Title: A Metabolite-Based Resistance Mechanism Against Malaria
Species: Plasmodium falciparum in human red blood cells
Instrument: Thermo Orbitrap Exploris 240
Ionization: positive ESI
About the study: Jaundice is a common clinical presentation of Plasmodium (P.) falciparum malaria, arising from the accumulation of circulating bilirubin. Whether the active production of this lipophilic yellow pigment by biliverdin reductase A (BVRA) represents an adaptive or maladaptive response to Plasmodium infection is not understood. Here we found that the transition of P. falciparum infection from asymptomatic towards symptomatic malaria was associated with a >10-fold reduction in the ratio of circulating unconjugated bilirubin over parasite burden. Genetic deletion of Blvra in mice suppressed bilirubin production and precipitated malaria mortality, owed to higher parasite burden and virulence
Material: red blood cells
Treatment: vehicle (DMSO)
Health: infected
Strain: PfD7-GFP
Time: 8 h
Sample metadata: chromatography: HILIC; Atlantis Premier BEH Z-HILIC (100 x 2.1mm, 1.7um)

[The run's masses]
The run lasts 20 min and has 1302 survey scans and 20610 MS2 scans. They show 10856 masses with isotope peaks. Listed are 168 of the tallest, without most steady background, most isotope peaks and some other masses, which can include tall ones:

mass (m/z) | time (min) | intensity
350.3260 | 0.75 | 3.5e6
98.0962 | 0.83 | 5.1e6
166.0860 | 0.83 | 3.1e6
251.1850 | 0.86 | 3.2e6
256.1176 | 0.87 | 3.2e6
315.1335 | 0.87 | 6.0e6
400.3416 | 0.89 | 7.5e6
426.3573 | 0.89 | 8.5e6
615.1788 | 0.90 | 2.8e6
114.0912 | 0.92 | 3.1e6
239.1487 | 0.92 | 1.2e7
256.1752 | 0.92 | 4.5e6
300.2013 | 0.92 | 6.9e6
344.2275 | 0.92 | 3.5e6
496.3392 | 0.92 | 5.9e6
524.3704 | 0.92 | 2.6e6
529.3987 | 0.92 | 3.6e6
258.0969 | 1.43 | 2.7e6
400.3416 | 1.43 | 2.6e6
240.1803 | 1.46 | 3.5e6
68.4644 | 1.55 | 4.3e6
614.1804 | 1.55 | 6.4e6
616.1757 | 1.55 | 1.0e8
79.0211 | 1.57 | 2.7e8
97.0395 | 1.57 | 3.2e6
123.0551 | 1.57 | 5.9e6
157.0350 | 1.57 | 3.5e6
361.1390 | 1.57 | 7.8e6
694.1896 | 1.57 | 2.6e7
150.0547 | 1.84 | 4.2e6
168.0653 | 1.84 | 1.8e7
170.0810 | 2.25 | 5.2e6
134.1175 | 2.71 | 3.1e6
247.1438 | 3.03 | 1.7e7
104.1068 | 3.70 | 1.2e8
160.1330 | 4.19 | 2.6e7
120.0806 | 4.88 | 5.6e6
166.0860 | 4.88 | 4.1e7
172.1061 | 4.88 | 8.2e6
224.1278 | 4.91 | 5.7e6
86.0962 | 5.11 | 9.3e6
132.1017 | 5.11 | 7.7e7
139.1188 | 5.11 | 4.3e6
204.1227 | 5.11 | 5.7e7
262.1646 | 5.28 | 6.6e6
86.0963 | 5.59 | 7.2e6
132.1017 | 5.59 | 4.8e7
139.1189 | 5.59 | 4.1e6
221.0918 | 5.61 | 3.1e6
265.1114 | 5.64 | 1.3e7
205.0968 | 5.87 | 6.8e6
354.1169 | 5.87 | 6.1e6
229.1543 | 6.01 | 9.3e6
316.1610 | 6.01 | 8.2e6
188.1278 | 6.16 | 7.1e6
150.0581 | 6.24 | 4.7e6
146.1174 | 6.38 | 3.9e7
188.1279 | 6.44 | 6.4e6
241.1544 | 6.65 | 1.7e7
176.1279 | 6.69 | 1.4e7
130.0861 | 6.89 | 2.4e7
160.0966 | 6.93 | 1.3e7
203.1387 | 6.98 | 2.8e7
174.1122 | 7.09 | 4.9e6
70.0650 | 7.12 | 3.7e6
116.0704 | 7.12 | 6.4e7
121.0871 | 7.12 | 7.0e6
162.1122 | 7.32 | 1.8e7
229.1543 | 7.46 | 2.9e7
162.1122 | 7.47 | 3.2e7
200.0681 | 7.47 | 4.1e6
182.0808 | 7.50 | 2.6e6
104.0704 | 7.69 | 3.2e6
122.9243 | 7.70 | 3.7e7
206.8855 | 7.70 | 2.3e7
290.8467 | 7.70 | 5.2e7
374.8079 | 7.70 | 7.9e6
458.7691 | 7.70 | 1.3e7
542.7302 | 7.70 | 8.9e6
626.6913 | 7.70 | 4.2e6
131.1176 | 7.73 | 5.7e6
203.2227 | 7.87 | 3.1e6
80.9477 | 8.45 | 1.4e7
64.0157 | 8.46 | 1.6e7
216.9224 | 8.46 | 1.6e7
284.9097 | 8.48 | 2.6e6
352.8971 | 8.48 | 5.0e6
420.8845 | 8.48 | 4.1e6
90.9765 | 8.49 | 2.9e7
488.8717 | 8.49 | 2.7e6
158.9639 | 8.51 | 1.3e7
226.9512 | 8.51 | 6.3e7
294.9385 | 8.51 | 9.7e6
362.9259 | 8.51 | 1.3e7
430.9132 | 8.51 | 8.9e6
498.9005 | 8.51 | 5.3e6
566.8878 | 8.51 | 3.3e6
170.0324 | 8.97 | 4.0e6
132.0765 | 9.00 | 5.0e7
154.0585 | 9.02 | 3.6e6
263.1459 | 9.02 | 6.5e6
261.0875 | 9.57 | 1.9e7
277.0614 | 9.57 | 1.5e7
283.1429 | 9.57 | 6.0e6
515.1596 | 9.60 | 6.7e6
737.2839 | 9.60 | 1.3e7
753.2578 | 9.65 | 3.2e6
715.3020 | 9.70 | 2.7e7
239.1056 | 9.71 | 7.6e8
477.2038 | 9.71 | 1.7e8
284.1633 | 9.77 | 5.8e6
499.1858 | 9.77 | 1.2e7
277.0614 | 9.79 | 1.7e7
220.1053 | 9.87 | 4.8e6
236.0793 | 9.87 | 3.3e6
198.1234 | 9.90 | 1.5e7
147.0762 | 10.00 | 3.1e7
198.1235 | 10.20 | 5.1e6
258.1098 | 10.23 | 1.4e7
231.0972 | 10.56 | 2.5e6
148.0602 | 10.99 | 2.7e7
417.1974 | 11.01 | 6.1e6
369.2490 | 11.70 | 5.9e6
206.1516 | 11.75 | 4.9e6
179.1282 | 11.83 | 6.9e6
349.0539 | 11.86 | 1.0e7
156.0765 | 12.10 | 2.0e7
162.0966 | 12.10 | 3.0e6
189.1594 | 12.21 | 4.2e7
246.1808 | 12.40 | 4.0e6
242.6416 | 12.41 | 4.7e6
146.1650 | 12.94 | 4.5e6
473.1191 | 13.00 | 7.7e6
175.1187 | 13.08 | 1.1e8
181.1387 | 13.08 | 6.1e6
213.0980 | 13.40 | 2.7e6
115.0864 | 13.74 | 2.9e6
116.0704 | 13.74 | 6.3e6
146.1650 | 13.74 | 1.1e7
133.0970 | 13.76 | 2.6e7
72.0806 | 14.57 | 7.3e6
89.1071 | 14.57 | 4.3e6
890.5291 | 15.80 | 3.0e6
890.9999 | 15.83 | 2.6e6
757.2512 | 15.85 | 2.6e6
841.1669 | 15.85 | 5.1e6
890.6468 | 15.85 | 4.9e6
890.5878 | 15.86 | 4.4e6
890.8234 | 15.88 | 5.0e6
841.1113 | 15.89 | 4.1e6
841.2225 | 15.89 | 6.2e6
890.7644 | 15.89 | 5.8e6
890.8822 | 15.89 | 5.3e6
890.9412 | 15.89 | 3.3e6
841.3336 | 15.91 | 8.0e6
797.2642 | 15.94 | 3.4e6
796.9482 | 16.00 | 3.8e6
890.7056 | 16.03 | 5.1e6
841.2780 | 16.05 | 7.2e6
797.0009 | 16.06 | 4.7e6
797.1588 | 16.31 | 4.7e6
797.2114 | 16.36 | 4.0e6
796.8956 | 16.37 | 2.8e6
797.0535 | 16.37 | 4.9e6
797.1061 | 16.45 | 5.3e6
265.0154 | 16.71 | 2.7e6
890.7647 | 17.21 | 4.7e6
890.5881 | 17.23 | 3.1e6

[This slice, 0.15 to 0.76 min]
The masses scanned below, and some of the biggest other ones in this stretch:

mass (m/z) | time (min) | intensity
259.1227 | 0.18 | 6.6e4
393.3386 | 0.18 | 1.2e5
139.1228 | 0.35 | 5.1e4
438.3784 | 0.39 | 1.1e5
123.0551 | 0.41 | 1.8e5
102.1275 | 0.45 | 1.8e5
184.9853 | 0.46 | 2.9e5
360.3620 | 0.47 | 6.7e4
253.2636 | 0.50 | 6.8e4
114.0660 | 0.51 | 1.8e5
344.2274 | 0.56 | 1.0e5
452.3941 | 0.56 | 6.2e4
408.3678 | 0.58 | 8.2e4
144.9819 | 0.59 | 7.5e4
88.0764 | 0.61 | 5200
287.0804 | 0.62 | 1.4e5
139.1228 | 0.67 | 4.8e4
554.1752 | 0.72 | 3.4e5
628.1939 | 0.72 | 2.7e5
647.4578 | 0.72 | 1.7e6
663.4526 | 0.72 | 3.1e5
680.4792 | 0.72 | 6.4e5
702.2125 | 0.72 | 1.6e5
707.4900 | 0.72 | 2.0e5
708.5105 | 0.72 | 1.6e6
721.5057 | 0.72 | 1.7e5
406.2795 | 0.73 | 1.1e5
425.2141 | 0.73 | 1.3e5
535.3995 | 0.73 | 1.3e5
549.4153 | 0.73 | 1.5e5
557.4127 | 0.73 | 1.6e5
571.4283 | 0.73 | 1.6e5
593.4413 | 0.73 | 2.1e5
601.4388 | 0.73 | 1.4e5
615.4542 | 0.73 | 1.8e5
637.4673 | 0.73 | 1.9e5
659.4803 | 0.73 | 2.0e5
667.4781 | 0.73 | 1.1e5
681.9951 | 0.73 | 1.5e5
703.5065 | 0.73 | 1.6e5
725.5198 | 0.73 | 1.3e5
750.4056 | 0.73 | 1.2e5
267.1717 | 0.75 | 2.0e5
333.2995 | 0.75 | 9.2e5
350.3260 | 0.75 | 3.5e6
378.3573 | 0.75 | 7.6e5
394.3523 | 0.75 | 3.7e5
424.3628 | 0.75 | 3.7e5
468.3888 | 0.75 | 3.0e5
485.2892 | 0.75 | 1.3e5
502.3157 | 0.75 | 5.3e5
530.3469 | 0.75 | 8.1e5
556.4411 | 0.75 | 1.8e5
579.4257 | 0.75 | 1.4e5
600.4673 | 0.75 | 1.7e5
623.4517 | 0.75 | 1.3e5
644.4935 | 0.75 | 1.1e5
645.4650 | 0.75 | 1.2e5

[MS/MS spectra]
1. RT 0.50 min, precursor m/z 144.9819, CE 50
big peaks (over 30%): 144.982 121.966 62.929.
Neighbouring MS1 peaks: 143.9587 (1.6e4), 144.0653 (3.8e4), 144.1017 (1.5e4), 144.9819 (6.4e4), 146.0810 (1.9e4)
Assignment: Reads as inorganic or metal-containing ion. (p = 0.80)

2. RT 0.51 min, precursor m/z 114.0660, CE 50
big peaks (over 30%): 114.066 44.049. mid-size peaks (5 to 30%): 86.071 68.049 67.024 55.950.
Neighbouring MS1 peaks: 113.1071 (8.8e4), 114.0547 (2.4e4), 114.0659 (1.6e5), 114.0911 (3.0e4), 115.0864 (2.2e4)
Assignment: Likely Creatinine, CN1CC(=O)NC1=N (C4H7N3O, [M+H]+). (p = 0.85).
Annotated peaks:
  114.066 = precursor
  86.071 = C3H8N3+
  44.049 = C2H6N+
Ranked candidates for C4H7N3O [M+H]+:
  Creatinine, CN1CC(=O)NC1=N: 0.85
  not listed: 0.15

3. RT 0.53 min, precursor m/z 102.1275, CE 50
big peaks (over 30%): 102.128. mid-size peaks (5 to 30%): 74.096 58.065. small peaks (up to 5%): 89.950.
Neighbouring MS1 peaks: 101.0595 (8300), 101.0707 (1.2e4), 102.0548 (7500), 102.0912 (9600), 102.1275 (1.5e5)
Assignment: Ion C6H16N+, likely [M+H]+ of C6H15N; structure open. (p = 0.78). Likely class: Organonitrogen compounds.
Annotated peaks:
  102.128 = precursor
  74.096 = C4H12N+
  58.065 = C3H8N+
Ranked candidates for C6H15N [M+H]+:
  Triethylamine, CCN(CC)CC: 0.41
  hexylamine, CCCCCCN: 0.16
  not listed: 0.43

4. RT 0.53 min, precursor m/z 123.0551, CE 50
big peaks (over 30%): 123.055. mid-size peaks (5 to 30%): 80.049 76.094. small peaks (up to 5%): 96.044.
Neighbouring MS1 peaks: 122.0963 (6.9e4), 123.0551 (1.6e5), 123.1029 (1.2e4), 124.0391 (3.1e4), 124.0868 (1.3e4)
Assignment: Ion C6H7N2O+, likely [M+H]+ of C6H6N2O; structure open. (p = 0.79).
Annotated peaks:
  123.055 = precursor
  96.044 = C5H6NO+
  80.049 = C5H6N+
Ranked candidates for C6H6N2O [M+H]+:
  Nicotinamide, NC(=O)c1cccnc1: 0.48
  Isonicotinamide, NC(=O)c1ccncc1: 0.15
  CC1=NNC(=O)C12C=C2 (in silico): 0.03
  not listed: 0.34

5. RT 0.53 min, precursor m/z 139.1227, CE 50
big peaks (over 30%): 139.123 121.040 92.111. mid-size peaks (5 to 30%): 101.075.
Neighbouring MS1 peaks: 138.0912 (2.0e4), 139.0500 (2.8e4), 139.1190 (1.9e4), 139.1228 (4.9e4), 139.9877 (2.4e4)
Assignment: The ion is C8H15N2+. This scan alone may not settle the call. The spectrum may be mixed.

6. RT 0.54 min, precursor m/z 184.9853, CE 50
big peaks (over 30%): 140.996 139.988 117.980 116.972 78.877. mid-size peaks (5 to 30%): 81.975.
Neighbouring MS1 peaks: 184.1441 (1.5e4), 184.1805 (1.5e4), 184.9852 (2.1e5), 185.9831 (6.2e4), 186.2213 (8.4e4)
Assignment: Reads as inorganic or metal-containing ion. (p = 0.80)

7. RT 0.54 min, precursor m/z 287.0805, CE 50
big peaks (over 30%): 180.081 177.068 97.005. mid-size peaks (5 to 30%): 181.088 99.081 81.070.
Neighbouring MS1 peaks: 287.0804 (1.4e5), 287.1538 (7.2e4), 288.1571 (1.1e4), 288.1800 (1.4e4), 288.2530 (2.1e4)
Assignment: Ion C9H21O6P2+, likely [M+H]+ of C9H20O6P2; structure open. (p = 0.70).
Annotated peaks:
  177.068 = C7H14O3P+
  99.081 = C6H11O+
  97.005 = CH6O3P+
  81.070 = C6H9+
Ranked candidates for C9H20O6P2 [M+H]+:
  CCC1(COP(C)(=O)OC)COP(C)(=O)OC1: 0.38
  not listed: 0.62

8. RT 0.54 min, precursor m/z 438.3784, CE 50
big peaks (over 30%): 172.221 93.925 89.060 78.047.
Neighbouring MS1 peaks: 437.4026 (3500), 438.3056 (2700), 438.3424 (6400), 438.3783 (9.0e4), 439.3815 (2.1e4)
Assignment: Ion formula probably C23H52NO6+. This scan alone may not settle the call. (p = 0.70).
Annotated peaks:
  78.047 = C6H6+•

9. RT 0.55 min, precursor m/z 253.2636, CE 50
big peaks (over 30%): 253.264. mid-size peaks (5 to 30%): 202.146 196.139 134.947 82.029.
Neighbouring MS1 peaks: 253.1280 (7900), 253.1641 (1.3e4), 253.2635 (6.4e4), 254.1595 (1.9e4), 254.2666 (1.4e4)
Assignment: Ion formula probably C16H33N2+. This scan alone may not settle the call.

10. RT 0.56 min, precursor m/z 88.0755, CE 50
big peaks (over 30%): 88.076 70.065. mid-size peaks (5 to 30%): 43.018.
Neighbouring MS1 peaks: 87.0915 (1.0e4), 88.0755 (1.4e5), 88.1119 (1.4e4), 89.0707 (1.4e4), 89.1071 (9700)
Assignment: Ion C4H10NO+, likely [M+H]+ of C4H9NO; structure open. (p = 0.88).
Annotated peaks:
  88.076 = precursor
  70.065 = C4H8N+
  43.018 = C2H3O+
Ranked candidates for C4H9NO [M+H]+:
  Dimethylacetamide, CC(=O)N(C)C: 0.24
  3-aminobutan-2-one, CC(=O)C(C)N: 0.07
  pyrrolidin-3-ol, OC1CCNC1: 0.04
  2-(1-Aziridinyl)ethanol, OCCN1CC1: 0.03
  not listed: 0.62

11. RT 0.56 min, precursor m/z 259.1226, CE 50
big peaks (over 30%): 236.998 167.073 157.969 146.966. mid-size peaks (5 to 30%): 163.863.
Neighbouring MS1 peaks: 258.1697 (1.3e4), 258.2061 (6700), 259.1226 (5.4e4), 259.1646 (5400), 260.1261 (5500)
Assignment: Ion formula probably C18H15N2+. This scan alone may not settle the call. Some main peaks are unassigned, so the spectrum may be mixed.

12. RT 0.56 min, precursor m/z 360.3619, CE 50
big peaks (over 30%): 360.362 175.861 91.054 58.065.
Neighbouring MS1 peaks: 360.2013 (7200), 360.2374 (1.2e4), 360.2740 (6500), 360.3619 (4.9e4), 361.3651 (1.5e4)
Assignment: [M]+ of C25H46N; probably Cetalkonium, CCCCCCCCCCCCCCCC[N+](C)(C)Cc1ccccc1 or a near isomer. (p = 0.72). Likely class: Benzene and substituted derivatives.
Annotated peaks:
  360.362 = precursor
  91.054 = C7H7+
  58.065 = C3H8N+

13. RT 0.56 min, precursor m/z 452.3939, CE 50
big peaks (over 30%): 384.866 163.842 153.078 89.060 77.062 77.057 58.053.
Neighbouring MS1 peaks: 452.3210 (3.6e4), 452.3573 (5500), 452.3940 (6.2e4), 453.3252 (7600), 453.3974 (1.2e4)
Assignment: Ion formula probably C24H54NO6+. This scan alone may not settle the call. Some main peaks are unassigned, so the spectrum may be mixed.

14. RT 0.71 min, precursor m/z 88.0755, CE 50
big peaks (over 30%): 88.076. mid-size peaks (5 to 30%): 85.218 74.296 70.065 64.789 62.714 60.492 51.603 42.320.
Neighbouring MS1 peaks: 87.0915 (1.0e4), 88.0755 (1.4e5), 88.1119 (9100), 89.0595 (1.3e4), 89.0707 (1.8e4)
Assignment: The ion is C4H10NO+. This scan alone may not settle the call.

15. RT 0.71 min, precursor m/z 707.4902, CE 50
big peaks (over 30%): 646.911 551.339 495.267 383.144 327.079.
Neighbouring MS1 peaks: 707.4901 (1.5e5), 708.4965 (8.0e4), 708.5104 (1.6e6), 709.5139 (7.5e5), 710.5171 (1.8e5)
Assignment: Ion formula probably C35H72NaO12+. This ion alone may not settle the call.

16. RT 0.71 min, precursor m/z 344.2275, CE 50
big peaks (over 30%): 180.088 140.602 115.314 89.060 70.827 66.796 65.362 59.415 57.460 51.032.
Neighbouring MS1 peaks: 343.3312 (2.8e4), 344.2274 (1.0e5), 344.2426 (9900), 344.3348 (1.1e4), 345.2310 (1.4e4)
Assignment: Tentatively heptaethylene glycol, OCCOCCOCCOCCOCCOCCOCCO (C14H30O8, [M+NH4]+). Some main peaks are unassigned, so the spectrum may be mixed.

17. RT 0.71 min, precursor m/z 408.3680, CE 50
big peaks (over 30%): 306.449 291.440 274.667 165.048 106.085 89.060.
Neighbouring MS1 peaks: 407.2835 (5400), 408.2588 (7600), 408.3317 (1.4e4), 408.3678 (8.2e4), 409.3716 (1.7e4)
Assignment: Ion formula probably C22H50NO5+. This scan alone may not settle the call. Some main peaks are unassigned, so the spectrum may be mixed.

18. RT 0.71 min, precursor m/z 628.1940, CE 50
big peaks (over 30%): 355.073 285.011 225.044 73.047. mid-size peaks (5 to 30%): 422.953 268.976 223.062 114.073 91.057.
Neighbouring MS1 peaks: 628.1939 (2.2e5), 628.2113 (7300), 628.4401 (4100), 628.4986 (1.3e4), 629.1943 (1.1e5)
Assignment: Reads as siloxane background ion. (p = 0.95)

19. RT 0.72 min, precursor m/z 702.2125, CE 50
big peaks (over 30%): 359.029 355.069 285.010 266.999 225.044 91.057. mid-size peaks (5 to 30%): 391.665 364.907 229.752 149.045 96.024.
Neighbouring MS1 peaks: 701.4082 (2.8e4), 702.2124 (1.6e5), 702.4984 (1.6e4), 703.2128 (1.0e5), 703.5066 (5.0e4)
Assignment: Reads as siloxane background ion. This scan alone may not settle the call. (p = 0.93)

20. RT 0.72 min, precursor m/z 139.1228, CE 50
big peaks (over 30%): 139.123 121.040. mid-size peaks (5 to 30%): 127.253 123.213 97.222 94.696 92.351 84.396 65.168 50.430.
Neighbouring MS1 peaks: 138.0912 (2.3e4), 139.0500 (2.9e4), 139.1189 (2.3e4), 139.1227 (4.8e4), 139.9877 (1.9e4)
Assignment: Ion formula probably C8H15N2+. This scan alone may not settle the call. Some main peaks are unassigned, so the spectrum may be mixed. The spectrum may be mixed.

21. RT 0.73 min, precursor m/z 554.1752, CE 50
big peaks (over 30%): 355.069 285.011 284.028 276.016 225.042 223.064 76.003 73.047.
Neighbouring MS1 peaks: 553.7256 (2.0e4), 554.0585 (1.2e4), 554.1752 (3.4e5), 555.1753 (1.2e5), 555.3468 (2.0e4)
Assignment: Reads as siloxane background ion. (p = 0.95)

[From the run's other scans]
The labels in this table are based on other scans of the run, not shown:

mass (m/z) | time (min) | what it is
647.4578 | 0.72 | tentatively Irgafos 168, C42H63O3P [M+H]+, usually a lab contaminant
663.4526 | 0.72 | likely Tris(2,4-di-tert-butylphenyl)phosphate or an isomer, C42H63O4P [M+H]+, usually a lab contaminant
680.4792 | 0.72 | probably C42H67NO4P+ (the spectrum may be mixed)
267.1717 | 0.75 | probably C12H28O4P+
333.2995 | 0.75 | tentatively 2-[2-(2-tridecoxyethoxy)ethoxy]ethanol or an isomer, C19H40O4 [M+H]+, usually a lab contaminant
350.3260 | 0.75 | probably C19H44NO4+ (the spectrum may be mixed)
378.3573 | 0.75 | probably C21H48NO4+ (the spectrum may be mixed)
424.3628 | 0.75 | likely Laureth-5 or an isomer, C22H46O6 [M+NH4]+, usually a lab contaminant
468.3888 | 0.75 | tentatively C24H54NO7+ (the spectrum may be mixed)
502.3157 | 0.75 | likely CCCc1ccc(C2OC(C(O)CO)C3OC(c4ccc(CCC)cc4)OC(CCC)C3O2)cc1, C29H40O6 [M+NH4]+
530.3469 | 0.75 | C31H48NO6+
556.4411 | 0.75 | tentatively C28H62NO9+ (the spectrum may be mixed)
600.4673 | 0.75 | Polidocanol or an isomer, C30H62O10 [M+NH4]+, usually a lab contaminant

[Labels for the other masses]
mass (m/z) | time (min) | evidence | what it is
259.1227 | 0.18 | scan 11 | tentatively C18H15N2+ (the spectrum may be mixed)
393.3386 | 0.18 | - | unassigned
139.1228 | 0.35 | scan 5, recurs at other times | probably C8H15N2+ (the spectrum may be mixed) (perhaps background, or a peak's tail)
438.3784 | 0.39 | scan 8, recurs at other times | tentatively C23H52NO6+ (perhaps background, or a peak's tail)
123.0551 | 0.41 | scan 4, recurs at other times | probably C6H6N2O [M+H]+ (perhaps background, or a peak's tail)
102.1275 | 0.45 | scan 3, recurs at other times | probably C6H15N [M+H]+ (perhaps background, or a peak's tail)
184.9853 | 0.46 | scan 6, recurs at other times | probably an inorganic or metal-containing ion (perhaps background, or a peak's tail)
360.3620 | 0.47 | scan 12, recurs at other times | likely Cetalkonium or an isomer, C25H46N [M]+, usually a lab contaminant (perhaps background, or a peak's tail)
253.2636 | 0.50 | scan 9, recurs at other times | tentatively C16H33N2+ (perhaps background, or a peak's tail)
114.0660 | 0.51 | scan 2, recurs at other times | likely Creatinine, C4H7N3O [M+H]+ (perhaps background, or a peak's tail)
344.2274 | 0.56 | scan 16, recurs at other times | tentatively heptaethylene glycol, C14H30O8 [M+NH4]+ (the spectrum may be mixed), usually a lab contaminant (perhaps background, or a peak's tail)
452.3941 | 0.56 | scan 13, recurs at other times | tentatively C24H54NO6+ (the spectrum may be mixed) (perhaps background, or a peak's tail)
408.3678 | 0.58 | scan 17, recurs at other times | tentatively C22H50NO5+ (the spectrum may be mixed) (perhaps background, or a peak's tail)
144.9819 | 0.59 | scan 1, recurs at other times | probably an inorganic or metal-containing ion (perhaps background, or a peak's tail)
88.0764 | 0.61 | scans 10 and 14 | probably C4H9NO [M+H]+
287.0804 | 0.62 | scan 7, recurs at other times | probably C9H20O6P2 [M+H]+ (perhaps background, or a peak's tail)
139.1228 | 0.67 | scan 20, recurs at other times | tentatively C8H15N2+ (the spectrum may be mixed) (perhaps background, or a peak's tail)
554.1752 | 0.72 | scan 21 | probably a siloxane background ion
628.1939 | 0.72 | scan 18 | probably a siloxane background ion
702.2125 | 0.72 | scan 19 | probably a siloxane background ion
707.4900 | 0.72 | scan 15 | tentatively C35H72NaO12+
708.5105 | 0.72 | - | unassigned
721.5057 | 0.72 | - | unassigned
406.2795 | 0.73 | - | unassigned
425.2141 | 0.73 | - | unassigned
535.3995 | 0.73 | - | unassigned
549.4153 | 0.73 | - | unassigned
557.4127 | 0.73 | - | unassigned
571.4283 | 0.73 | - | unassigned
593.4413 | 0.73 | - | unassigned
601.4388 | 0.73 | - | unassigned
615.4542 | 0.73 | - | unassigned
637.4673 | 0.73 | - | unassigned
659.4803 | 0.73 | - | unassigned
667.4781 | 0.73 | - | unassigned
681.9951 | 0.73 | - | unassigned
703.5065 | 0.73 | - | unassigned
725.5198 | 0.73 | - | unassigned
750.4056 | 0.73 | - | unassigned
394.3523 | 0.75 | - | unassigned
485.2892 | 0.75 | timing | probably [M+H]+ of the molecule that gives 502.3157 (C29H40O6)
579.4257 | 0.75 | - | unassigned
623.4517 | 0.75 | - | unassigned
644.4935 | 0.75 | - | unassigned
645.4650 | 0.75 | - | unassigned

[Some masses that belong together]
- At 0.75 min, 2 masses probably come from one molecule, likely CCCc1ccc(C2OC(C(O)CO)C3OC(c4ccc(CCC)cc4)OC(CCC)C3O2)cc1 (C29H40O6): 502.3157 [M+NH4]+ and 485.2892 [M+H]+.